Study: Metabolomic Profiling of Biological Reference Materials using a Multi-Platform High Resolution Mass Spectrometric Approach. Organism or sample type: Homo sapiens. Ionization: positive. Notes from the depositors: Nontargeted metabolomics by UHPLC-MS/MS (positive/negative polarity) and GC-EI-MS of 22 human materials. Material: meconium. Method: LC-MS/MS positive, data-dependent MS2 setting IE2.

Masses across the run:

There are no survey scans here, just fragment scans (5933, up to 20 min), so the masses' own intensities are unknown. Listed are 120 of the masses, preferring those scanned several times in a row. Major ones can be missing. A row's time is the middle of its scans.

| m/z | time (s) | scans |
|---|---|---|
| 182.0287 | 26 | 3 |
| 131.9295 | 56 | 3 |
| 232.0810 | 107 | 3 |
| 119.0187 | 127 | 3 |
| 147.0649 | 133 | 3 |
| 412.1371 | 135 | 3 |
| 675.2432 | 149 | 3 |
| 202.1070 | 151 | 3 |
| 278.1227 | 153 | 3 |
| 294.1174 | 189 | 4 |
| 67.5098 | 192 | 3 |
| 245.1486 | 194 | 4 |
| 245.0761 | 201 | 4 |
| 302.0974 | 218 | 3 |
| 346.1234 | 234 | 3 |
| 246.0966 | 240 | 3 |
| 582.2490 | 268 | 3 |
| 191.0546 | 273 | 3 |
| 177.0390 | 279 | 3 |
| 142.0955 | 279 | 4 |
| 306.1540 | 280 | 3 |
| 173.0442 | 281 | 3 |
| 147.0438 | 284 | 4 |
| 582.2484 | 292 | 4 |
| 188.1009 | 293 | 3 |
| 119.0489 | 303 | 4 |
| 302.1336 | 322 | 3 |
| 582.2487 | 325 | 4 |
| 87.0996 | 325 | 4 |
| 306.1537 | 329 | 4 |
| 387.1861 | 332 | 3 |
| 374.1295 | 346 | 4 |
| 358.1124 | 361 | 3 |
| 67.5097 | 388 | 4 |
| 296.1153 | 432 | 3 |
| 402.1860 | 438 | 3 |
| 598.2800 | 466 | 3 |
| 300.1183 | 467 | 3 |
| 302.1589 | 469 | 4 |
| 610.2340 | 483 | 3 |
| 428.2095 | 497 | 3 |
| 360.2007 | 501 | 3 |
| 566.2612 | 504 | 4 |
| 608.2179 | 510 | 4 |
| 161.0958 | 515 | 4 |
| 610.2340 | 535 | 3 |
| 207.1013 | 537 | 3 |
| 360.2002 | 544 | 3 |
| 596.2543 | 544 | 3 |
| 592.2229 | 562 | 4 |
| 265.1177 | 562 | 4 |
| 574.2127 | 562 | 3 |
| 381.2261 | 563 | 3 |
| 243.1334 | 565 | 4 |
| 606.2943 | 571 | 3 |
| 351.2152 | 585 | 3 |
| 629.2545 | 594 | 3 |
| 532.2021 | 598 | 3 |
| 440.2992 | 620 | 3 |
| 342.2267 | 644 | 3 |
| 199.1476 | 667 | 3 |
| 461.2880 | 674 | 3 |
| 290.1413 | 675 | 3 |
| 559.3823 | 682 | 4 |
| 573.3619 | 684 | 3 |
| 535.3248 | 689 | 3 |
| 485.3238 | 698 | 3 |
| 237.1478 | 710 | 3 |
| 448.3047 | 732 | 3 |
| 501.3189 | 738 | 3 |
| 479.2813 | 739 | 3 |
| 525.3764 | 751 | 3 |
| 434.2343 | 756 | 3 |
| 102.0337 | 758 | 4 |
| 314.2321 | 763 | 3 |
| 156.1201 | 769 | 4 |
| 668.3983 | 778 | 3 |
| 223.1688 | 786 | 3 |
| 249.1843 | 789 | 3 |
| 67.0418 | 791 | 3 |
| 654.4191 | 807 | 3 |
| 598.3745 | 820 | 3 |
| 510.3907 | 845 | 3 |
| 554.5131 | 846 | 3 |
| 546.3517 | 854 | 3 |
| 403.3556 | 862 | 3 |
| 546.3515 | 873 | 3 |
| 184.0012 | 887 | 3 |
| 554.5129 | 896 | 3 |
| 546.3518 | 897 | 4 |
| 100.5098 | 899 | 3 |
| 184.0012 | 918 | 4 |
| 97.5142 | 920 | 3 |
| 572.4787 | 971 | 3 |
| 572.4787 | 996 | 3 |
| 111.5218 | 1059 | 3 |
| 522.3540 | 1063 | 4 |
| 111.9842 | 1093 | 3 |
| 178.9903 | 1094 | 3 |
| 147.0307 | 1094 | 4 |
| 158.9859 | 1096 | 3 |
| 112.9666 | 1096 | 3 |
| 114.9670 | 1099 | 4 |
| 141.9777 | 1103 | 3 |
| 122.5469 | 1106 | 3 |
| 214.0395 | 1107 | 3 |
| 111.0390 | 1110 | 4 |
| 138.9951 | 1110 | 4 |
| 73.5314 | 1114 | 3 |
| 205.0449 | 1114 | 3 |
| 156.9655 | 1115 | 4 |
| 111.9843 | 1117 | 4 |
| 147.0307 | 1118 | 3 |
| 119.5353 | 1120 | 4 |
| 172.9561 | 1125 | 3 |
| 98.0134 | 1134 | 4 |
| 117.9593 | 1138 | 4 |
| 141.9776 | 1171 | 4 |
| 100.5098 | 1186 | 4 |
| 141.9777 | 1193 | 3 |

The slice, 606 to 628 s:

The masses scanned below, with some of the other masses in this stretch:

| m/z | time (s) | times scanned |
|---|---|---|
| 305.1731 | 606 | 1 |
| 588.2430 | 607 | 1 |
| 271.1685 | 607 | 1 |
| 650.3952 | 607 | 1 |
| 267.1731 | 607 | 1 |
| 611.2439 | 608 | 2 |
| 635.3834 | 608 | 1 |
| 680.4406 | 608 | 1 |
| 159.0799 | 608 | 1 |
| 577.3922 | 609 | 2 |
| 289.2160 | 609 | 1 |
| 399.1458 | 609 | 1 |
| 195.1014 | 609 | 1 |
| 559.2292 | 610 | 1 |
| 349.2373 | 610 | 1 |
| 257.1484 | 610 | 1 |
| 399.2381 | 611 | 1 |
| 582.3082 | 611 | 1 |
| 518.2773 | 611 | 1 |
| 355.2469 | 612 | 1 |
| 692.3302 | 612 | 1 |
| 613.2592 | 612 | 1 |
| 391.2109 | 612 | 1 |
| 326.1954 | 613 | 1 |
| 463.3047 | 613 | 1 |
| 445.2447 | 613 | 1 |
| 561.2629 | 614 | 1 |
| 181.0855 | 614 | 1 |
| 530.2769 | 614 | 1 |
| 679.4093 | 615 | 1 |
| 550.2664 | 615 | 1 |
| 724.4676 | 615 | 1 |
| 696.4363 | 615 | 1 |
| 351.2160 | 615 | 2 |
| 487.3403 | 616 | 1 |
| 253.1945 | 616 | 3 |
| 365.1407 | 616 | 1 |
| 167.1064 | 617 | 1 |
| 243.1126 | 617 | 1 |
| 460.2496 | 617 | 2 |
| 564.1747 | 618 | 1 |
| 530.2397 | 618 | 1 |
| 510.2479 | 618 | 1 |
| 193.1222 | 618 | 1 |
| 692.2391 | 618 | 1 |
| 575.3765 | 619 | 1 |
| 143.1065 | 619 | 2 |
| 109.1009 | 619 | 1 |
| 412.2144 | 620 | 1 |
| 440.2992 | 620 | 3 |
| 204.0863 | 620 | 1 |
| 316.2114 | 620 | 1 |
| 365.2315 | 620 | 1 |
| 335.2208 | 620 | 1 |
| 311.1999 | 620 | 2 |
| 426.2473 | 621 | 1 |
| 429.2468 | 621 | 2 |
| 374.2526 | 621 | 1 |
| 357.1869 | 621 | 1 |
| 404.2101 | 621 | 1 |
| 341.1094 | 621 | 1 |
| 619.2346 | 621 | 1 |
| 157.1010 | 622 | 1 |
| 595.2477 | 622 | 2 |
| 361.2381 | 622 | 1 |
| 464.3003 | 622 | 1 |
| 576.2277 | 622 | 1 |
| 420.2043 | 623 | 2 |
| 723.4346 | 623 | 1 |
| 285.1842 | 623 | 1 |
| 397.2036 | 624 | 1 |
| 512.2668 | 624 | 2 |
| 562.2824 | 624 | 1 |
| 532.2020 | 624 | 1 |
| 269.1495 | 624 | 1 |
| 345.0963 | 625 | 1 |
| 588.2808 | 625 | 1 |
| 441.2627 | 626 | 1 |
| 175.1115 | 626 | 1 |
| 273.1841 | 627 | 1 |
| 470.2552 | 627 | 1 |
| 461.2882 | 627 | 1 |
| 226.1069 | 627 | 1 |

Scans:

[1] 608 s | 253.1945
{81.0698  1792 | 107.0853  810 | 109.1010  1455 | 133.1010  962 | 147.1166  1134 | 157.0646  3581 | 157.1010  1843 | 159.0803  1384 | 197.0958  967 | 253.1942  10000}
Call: Ion formula C19H25+; adduct and structure open.
Fragment ions:
  81.0698 C6H9+
  107.0853 C8H11+
  109.1010 C8H13+
  133.1010 C10H13+
  147.1166 C11H15+
  157.1010 C12H13+
  253.1942 C19H25+ precursor
Candidates for C19H28O2 [M+H-2H2O]+, with the chance of each:
  CC12C=CCC1C1C(O)C=C3CC(O)CCC3(C)C1CC2 (in silico) 7%
  CC12CCC(O)CC1=CC=C1C2CCC2(C)C(O)CCC12 6%
  CC12CCC=CC1=CC(O)C1C2CCC2(C)C(O)CCC12 (in silico) 3%
  not listed 84%

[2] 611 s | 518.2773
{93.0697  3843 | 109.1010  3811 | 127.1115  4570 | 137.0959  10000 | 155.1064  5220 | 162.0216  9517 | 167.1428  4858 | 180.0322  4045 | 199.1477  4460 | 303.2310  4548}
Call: Ion formula C25H44NO8S+; adduct and structure open.
Fragment ions:
  93.0697 C7H9+
  109.1010 C8H13+
  127.1115 C8H15O+
  137.0959 C9H13O+
  155.1064 C9H15O2+
  162.0216 C5H8NO3S+
  167.1428 C11H19O+
  180.0322 C5H10NO4S+
  199.1477 C15H19+
  303.2310 C20H31O2+

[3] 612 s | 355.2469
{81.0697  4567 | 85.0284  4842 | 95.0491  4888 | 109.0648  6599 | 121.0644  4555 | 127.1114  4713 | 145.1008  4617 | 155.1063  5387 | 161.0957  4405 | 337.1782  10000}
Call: Best ion formula, uncertain: C20H35O5+.
Fragment ions:
  81.0697 C6H9+
  85.0284 C4H5O2+
  95.0491 C6H7O+
  109.0648 C7H9O+
  121.0644 C8H9O+
  127.1114 C8H15O+
  145.1008 C11H13+
  155.1063 C9H15O2+
  161.0957 C11H13O+

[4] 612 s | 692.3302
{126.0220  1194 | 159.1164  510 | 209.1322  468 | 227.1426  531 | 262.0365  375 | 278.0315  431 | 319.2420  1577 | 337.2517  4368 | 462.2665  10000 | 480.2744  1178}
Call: Likely formula C32H53NO13S ([M+H]+, ion C32H54NO13S+). Class: Steroids and steroid derivatives.
Fragment ions:
  126.0220 C2H8NO3S+
  159.1164 C12H15+
  209.1322 C16H17+
  227.1426 C16H19O+
  278.0315 C9H12NO7S+
  319.2420 C24H31+
  337.2517 C24H33O+
  462.2665 C26H40NO4S+
  480.2744 C29H38NO5+
Candidates for C32H53NO13S [M+H]+, with the chance of each:
  CC(CCC(=O)NCCS(=O)(=O)O)C1CCC2C3C(O)CC4CC(OC5OC(C(=O)O)C(O)C(O)C5O)CCC4(C)C3CC(O)C12C (in silico) 17%
  not listed 83%

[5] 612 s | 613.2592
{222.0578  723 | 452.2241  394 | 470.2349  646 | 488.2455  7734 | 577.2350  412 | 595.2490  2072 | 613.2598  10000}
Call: Formula only (level 4): C38H33FN4O3, [M+H]+.
Fragment ions:
  488.2455 C33H32N2O2+•
  595.2490 C38H32FN4O2+
  613.2598 C38H34FN4O3+ precursor

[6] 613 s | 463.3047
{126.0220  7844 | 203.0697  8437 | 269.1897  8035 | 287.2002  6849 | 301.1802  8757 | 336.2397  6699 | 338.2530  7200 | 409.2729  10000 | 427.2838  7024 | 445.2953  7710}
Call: Ion formula C27H43O6+; adduct and structure open.
Fragment ions:
  203.0697 C12H11O3+
  269.1897 C19H25O+
  287.2002 C19H27O2+
  301.1802 C19H25O3+
  409.2729 C27H37O3+
  427.2838 C27H39O4+
  445.2953 C27H41O5+

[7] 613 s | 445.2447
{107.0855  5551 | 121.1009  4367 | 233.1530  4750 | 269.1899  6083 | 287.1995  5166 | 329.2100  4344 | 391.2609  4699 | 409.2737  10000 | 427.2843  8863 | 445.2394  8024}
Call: By mass alone: 121.1009 C9H13+, 107.0855 C8H11+.

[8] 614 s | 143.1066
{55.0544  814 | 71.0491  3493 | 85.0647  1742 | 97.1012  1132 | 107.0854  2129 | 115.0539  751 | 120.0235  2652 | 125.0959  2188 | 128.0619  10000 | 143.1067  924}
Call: Ion formula C8H15O2+; adduct and structure open.

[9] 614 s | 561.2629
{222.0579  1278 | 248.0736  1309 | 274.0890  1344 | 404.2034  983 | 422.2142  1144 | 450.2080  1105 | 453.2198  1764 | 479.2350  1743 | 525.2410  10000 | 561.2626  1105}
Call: Best ion formula, uncertain: C29H41N2O7S+.
Fragment ions:
  222.0579 C11H12NO2S+
  248.0736 C13H14NO2S+
  274.0890 C15H16NO2S+
  404.2034 C26H30NOS+
  422.2142 C26H32NO2S+
  450.2080 C27H32NO3S+
  453.2198 C26H33N2O3S+
  479.2350 C28H35N2O3S+
  525.2410 C29H37N2O5S+
  561.2626 C29H41N2O7S+ precursor

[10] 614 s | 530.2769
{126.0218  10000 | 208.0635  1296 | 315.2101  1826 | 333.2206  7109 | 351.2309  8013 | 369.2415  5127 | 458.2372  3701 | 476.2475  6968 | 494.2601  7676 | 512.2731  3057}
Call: Likely formula C26H43NO8S ([M+H]+, ion C26H44NO8S+). Class: Steroids and steroid derivatives.
Fragment ions:
  126.0218 C2H8NO3S+
  208.0635 C7H14NO4S+
  315.2101 C24H27+
  333.2206 C24H29O+
  351.2309 C24H31O2+
  369.2415 C24H33O3+
  476.2475 C26H38NO5S+
Candidates for C26H43NO8S [M+H]+, with the chance of each:
  CC(C=CC(=O)NCCS(=O)(=O)O)C1CCC2C3C(O)C(O)C4CC(O)CCC4(C)C3CC(O)C12C 27%
  CC(C=CC(=O)NCCS(=O)(=O)O)C1CCC2C3C(O)C(O)C4CC(O)C(O)CC4(C)C3CCC12C (in silico) 3%
  not listed 70%

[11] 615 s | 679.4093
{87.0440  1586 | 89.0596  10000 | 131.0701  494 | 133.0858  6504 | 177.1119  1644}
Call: Likely HO-PEG15-OH, OCCOCCOCCOCCOCCOCCOCCOCCOCCOCCOCCOCCOCCOCCOCCO (C30H62O16, [M+H]+). Class: Organooxygen compounds.
Fragment ions:
  87.0440 C4H7O2+
  89.0596 C4H9O2+
  131.0701 C6H11O3+
  133.0858 C6H13O3+
  177.1119 C8H17O4+
Candidates for C30H62O16 [M+H]+, with the chance of each:
  HO-PEG15-OH, OCCOCCOCCOCCOCCOCCOCCOCCOCCOCCOCCOCCOCCOCCOCCO 86%
  not listed 14%

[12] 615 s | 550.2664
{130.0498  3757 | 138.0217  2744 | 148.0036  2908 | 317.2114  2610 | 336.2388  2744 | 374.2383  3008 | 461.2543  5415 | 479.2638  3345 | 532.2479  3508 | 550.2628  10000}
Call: By mass alone: 130.0498 C5H8NO3+.

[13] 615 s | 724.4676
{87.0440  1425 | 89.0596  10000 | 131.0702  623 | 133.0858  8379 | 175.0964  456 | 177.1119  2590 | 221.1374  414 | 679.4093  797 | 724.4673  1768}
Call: Best ion formula, uncertain: C32H70NO16+.
Fragment ions:
  87.0440 C4H7O2+
  89.0596 C4H9O2+
  131.0702 C6H11O3+
  133.0858 C6H13O3+
  175.0964 C8H15O4+
  177.1119 C8H17O4+
  221.1374 C10H21O5+
  679.4093 C30H63O16+
  724.4673 C32H70NO16+ precursor
Candidates for C32H66O16 [M+NH4]+, with the chance of each:
  OCCOCCOCCOCCOCCOCCOCCOCCCCOCCOCCOCCOCCOCCOCCOCCO (in silico) 11%
  CCOCCOCCOCCOCCOCCOCCOCCOCCOCCOCCOCCOCCOCCOCCOCCO 4%
  not listed 85%

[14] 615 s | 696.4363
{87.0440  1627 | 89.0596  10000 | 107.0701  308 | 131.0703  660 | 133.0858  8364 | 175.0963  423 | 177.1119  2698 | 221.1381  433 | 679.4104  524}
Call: Elutes with scan 11, and together they fit one molecule, C30H62O16, as [M+H]+ there and [M+NH4]+ here. Likely HO-PEG15-OH, OCCOCCOCCOCCOCCOCCOCCOCCOCCOCCOCCOCCOCCOCCOCCO (C30H62O16, [M+NH4]+). Class: Organooxygen compounds.
Fragment ions:
  87.0440 C4H7O2+
  89.0596 C4H9O2+
  131.0703 C6H11O3+
  133.0858 C6H13O3+
  175.0963 C8H15O4+
  177.1119 C8H17O4+
  221.1381 C10H21O5+
  679.4104 C30H63O16+
Candidates for C30H62O16 [M+NH4]+, with the chance of each:
  HO-PEG15-OH, OCCOCCOCCOCCOCCOCCOCCOCCOCCOCCOCCOCCOCCOCCOCCO 89%
  not listed 11%

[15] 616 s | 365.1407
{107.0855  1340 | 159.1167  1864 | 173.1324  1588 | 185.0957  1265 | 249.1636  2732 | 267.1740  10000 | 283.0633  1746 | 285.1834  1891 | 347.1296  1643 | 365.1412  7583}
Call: Best ion formula, uncertain: C19H25O5S+.
Fragment ions:
  107.0855 C8H11+
  159.1167 C12H15+
  173.1324 C13H17+
  185.0957 C13H13O+
  267.1740 C19H23O+
  283.0633 C13H15O5S+
  285.1834 C19H25O2+
  347.1296 C19H23O4S+
  365.1412 C19H25O5S+ precursor

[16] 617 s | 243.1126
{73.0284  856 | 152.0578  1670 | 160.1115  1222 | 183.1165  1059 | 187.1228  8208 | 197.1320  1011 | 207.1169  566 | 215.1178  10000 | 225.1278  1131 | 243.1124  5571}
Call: Ion formula C14H15N2O2+; adduct and structure open.
Fragment ions:
  73.0284 C3H5O2+
  152.0578 C7H8N2O2+•
  160.1115 C11H14N+
  187.1228 C12H15N2+
  215.1178 C13H15N2O+
  243.1124 C14H15N2O2+ precursor
Candidates, with the chance of each:
  cyclo(6,7-en-Pro-Phe), O=C1NC(Cc2ccccc2)C(=O)N2CCC=C12 as [M+H]+ 12%
  Penicillatide B, O=C1NC(O)(Cc2ccccc2)C(=O)N2CCCC12 as [M+H-H2O]+ 3%
  not listed 85%

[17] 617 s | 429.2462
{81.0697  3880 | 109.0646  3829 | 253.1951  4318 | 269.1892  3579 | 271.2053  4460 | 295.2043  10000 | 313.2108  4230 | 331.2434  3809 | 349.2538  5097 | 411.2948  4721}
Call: By mass alone: 109.0646 C7H9O+, 81.0697 C6H9+.

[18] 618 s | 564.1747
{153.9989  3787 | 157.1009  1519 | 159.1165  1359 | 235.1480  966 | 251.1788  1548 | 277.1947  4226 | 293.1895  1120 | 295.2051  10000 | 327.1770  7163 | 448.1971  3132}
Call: By mass alone: 159.1165 C12H15+, 157.1009 C12H13+.

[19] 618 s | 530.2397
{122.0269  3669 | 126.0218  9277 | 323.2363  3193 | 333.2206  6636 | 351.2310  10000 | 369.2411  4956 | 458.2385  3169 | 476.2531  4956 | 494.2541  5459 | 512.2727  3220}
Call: Ranked ion formulas (unconfirmed): C25H40NO9S+, score 0.56. Assuming C25H40NO9S+: fragments: 458.2385 C22H36NO9+, 369.2411 C24H33O3+, 351.2310 C24H31O2+, 333.2206 C24H29O+, 323.2363 C23H31O+, 126.0218 C2H8NO3S+, 122.0269 C3H8NO2S+.

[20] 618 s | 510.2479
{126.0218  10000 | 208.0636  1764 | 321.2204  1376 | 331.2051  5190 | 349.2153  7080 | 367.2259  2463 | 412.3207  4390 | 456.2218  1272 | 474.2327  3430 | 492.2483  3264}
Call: Best ion formula, uncertain: C26H40NO7S+.
Fragment ions:
  126.0218 C2H8NO3S+
  208.0636 C7H14NO4S+
  321.2204 C23H29O+
  331.2051 C24H27O+
  349.2153 C24H29O2+
  367.2259 C24H31O3+

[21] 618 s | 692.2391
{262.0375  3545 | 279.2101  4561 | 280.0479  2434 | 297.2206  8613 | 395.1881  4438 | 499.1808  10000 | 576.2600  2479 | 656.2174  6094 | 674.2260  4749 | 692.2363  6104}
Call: Ranked ion formulas (unconfirmed): C37H39N3NaO7S+, score 0.44. Mass differences fit 2 H2O to 656.2174.

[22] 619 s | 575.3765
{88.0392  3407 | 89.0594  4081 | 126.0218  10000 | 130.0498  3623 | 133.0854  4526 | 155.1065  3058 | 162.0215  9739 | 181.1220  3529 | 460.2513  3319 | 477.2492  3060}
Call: By mass alone: 155.1065 C9H15O2+, 133.0854 C6H13O3+, 130.0498 C5H8NO3+, 89.0594 C4H9O2+, 88.0392 C3H6NO2+. Possible markers: 133.0854 (polyethylene glycol unit), 89.0594 (polyethylene glycol unit).

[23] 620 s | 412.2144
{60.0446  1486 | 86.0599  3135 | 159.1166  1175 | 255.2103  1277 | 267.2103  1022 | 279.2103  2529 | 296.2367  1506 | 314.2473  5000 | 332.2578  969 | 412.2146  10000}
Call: Ranked ion formulas (unconfirmed): C21H34NO5S+, score 0.41. Mass differences fit SO3 to 332.2578. By mass alone: 159.1166 C12H15+, 86.0599 C4H8NO+, 60.0446 C2H6NO+.

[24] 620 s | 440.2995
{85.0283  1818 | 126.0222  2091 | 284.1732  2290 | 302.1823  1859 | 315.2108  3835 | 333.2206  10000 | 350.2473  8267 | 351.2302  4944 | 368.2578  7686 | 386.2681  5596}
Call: Best ion formula, uncertain: C24H42NO6+. This spectrum alone may not be enough to confirm it.
Fragment ions:
  85.0283 C4H5O2+
  350.2473 C24H32NO+
  351.2302 C24H31O2+
  368.2578 C24H34NO2+
  386.2681 C24H36NO3+

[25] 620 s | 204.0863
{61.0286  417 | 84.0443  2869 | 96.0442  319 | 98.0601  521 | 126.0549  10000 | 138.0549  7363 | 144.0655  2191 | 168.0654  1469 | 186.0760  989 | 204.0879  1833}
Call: Ion formula C8H14NO5+; adduct and structure open. Class: Organooxygen compounds. May be an in-source fragment.
Fragment ions:
  61.0286 C2H5O2+
  84.0443 C4H6NO+
  98.0601 C5H8NO+
  126.0549 C6H8NO2+
  138.0549 C7H8NO2+
  144.0655 C6H10NO3+
  168.0654 C8H10NO3+
  186.0760 C8H12NO4+
  204.0879 C8H14NO5+ precursor

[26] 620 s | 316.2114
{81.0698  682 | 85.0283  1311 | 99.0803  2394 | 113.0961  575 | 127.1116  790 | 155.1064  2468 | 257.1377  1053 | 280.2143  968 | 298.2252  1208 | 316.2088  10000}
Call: [M+H]+ of CAR 9:1;O, C16H29NO5 (rule-based lipid annotation).
Fragment ions:
  81.0698 C6H9+
  85.0283 C4H5O2+
  99.0803 C6H11O+
  113.0961 C7H13O+
  127.1116 C8H15O+
  155.1064 C9H15O2+
  257.1377 C13H21O5+
  316.2088 C16H30NO5+ precursor

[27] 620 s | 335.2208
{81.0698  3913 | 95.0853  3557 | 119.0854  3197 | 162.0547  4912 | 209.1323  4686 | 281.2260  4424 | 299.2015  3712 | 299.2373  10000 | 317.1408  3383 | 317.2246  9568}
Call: Ion formula C20H31O4+; adduct and structure open.
Fragment ions:
  81.0698 C6H9+
  95.0853 C7H11+
  119.0854 C9H11+
Candidates, with the chance of each:
  Prostaglandin H2, CCCCCC(O)C=CC1C2CC(OO2)C1CC=CCCCC(=O)O as [M+H-H2O]+ 7%
  14-deoxyandrographolide, C=C1CCC2C(C)(CO)C(O)CCC2(C)C1CCC1=CCOC1=O as [M+H]+ 6%
  8alpha-8-Hydroxy-12-oxo-13-abieten-18-oic acid, CC(C)C1=CC2(O)CCC3C(C)(C(=O)O)CCCC3(C)C2CC1=O as [M+H]+ 3%
  not listed 84%

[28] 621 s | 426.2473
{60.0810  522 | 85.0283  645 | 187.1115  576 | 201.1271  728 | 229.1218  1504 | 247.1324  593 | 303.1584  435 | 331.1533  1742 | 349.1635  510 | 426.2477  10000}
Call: Best ion formula, uncertain: C22H36NO7+.
Fragment ions:
  60.0810 C3H10N+
  85.0283 C4H5O2+
  187.1115 C13H15O+
  201.1271 C14H17O+
  229.1218 C15H17O2+
  247.1324 C15H19O3+
  331.1533 C19H23O5+
  349.1635 C19H25O6+
  426.2477 C22H36NO7+ precursor

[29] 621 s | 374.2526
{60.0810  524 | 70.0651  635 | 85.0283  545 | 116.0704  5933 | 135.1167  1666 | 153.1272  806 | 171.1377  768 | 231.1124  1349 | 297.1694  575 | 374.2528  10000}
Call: Likely formula C19H35NO6 ([M+H]+, ion C19H36NO6+).
Fragment ions:
  60.0810 C3H10N+
  70.0651 C4H8N+
  85.0283 C4H5O2+
  116.0704 C5H10NO2+
  135.1167 C10H15+
  153.1272 C10H17O+
  171.1377 C10H19O2+
  297.1694 C16H25O5+
  374.2528 C19H36NO6+ precursor

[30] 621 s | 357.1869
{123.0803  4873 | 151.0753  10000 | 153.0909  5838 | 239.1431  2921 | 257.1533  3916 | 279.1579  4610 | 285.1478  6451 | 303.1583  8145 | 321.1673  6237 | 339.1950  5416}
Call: By mass alone: 151.0753 C9H11O2+, 123.0803 C8H11O+.

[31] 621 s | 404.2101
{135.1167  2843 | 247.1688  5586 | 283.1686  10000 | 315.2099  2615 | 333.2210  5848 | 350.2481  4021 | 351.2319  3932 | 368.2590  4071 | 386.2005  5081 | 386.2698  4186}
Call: Mass differences fit H2O to 386.2005. By mass alone: 135.1167 C10H15+.

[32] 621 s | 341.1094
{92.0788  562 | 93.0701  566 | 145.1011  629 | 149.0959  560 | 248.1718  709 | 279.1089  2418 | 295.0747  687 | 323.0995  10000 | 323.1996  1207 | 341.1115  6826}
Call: Likely formula C16H18N2O5 ([M+Na]+, ion C16H18N2NaO5+). This ion alone may not settle the call.
Fragment ions:
  93.0701 C7H9+
  145.1011 C11H13+
  149.0959 C10H13O+
  279.1089 C14H17NO5+•
  323.0995 C16H16N2NaO4+
  341.1115 C16H18N2NaO5+ precursor

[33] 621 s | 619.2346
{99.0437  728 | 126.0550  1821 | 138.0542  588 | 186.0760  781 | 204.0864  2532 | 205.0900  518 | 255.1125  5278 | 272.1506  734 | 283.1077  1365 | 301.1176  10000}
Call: By mass alone: 126.0550 C6H8NO2+, 99.0437 C5H7O2+.

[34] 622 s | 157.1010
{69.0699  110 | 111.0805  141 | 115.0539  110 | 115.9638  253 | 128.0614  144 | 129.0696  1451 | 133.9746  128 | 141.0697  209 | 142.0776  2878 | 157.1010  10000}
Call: Ion formula C12H13+; adduct and structure open.
Fragment ions:
  129.0696 C10H9+
  141.0697 C11H9+
  142.0776 C11H10+•
  157.1010 C12H13+ precursor

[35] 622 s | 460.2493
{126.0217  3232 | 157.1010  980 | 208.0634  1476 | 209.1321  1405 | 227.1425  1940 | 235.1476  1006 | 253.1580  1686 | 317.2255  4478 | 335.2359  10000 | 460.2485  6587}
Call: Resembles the [M+H-2H2O]+ spectrum of a known compound (CC(CCC(=O)NCCS(=O)(=O)O)C1CCC2C3C(O)CC4CC(=O)CCC4(C)C3CC(O)C12C, m/z 478.2622); the precursor differs by -H2O. That gives C26H38NO4S+. The formula is firmer than the structure.
Fragment ions:
  126.0217 C2H8NO3S+
  157.1010 C12H13+
  208.0634 C7H14NO4S+
  209.1321 C16H17+
  227.1425 C16H19O+
  235.1476 C18H19+
  253.1580 C18H21O+
  317.2255 C24H29+
  335.2359 C24H31O+
  460.2485 C26H38NO4S+ precursor

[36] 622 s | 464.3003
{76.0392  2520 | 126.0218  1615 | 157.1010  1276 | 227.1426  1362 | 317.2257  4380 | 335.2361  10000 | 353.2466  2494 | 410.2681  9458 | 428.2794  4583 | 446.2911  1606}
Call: Likely formula C26H41NO6 ([M+H]+, ion C26H42NO6+). Class: Steroids and steroid derivatives.
Fragment ions:
  76.0392 C2H6NO2+
  157.1010 C12H13+
  227.1426 C16H19O+
  317.2257 C24H29+
  335.2361 C24H31O+
  353.2466 C24H33O2+
  410.2681 C26H36NO3+
  428.2794 C26H38NO4+
  446.2911 C26H40NO5+
Candidates for C26H41NO6 [M+H]+, with the chance of each:
  7-oxo-glycodeoxycholate, CC(CCC(=O)NCC(=O)O)C1CCC2C3C(=O)CC4CC(O)CCC4(C)C3CC(O)C12C 50%
  not listed 50%

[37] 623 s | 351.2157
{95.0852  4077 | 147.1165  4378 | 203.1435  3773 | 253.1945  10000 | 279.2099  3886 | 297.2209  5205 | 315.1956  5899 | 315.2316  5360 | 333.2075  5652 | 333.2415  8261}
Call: Likely formula C20H30O5 ([M+H]+, ion C20H31O5+).
Fragment ions:
  95.0852 C7H11+
  147.1165 C11H15+
  203.1435 C14H19O+
  253.1945 C19H25+
  315.1956 C20H27O3+

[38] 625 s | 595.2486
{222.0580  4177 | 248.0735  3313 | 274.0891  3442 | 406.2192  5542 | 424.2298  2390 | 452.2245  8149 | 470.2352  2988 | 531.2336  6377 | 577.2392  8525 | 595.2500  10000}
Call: Mass differences fit H2O to 577.2392, CH2O2 + H2O to 531.2336.

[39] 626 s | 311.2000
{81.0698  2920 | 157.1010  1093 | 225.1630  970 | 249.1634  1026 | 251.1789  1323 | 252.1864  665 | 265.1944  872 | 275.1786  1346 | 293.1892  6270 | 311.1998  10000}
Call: Ion formula C21H27O2+; adduct and structure open. Class: Steroids and steroid derivatives.
Fragment ions:
  81.0698 C6H9+
  157.1010 C12H13+
  225.1630 C17H21+
  249.1634 C19H21+
  251.1789 C19H23+
  252.1864 C19H24+•
  265.1944 C20H25+
  275.1786 C21H23+
  293.1892 C21H25O+
  311.1998 C21H27O2+ precursor

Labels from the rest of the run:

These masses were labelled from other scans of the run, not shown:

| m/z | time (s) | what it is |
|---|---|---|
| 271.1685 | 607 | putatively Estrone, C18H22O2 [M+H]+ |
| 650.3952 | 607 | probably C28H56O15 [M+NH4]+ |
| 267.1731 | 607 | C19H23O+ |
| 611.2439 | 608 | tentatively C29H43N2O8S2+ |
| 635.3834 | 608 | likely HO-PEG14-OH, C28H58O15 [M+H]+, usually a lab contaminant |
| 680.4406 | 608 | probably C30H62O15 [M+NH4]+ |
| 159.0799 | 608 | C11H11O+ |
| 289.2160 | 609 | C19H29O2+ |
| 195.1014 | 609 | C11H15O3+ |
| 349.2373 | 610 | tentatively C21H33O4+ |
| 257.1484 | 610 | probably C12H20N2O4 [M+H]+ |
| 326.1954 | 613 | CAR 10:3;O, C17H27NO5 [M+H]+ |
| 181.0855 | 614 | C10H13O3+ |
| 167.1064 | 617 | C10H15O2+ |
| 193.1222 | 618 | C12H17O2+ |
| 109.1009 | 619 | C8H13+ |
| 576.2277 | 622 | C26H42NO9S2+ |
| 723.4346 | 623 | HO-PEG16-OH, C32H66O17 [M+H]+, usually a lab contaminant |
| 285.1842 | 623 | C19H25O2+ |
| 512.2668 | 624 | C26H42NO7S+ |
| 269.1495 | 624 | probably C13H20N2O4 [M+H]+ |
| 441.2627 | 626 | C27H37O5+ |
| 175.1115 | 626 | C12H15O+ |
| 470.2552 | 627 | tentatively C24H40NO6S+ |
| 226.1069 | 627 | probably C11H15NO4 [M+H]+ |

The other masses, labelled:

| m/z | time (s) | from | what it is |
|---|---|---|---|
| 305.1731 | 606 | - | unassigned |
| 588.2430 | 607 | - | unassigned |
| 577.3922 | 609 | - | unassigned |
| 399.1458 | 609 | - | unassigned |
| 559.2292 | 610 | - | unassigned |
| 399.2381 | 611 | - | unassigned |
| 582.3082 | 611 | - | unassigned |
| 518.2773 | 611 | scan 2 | C25H44NO8S+ |
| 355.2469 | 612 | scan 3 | tentatively C20H35O5+ |
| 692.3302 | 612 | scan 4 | probably C32H53NO13S [M+H]+ |
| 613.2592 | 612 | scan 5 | probably C38H33FN4O3 [M+H]+ |
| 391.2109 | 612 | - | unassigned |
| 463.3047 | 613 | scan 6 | C27H43O6+ |
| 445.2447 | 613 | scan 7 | unassigned |
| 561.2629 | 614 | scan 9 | tentatively C29H41N2O7S+ |
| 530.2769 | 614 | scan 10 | probably C26H43NO8S [M+H]+ |
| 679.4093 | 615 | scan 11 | likely HO-PEG15-OH, C30H62O16 [M+H]+, usually a lab contaminant |
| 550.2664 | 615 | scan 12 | unassigned |
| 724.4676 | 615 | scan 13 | tentatively C32H70NO16+ |
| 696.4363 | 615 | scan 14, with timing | probably [M+NH4]+ of the molecule that gives 679.4093 (likely HO-PEG15-OH), usually a lab contaminant |
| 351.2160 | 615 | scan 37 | probably C20H30O5 [M+H]+ |
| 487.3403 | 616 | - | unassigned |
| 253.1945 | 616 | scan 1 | C19H25+ |
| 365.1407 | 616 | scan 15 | tentatively C19H25O5S+ |
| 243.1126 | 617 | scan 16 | C14H15N2O2+ |
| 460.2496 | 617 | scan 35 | C26H38NO4S+ |
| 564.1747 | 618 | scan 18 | unassigned |
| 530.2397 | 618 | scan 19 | unassigned |
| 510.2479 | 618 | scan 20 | tentatively C26H40NO7S+ |
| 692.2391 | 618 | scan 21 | unassigned |
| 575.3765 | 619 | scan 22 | unassigned |
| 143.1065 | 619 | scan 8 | probably C8H15O2+ |
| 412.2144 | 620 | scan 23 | unassigned |
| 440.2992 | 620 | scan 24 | tentatively C24H42NO6+ |
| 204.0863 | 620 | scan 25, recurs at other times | C8H14NO5+ (perhaps background, or a peak's tail) |
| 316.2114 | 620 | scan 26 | CAR 9:1;O, C16H29NO5 [M+H]+ |
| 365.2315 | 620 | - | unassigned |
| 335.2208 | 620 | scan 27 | C20H31O4+ |
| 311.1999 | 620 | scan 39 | C21H27O2+ |
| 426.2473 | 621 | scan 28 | tentatively C22H36NO7+ |
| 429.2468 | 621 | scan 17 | unassigned |
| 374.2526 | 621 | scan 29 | probably C19H35NO6 [M+H]+ |
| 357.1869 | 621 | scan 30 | unassigned |
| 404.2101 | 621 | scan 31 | unassigned |
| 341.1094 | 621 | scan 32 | probably C16H18N2O5 [M+Na]+ |
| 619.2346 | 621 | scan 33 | unassigned |
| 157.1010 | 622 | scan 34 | C12H13+ |
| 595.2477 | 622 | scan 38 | unassigned |
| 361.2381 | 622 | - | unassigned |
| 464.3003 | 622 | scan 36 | probably C26H41NO6 [M+H]+ |
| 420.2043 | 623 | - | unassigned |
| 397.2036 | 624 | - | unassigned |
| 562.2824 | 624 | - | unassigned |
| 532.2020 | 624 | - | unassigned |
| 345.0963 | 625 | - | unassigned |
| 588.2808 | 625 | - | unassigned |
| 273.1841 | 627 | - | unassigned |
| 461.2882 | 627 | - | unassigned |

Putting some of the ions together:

- At 615 s, 2 masses probably come from one molecule, likely HO-PEG15-OH (C30H62O16), usually a lab contaminant: 679.4093 [M+H]+ and 696.4363 [M+NH4]+.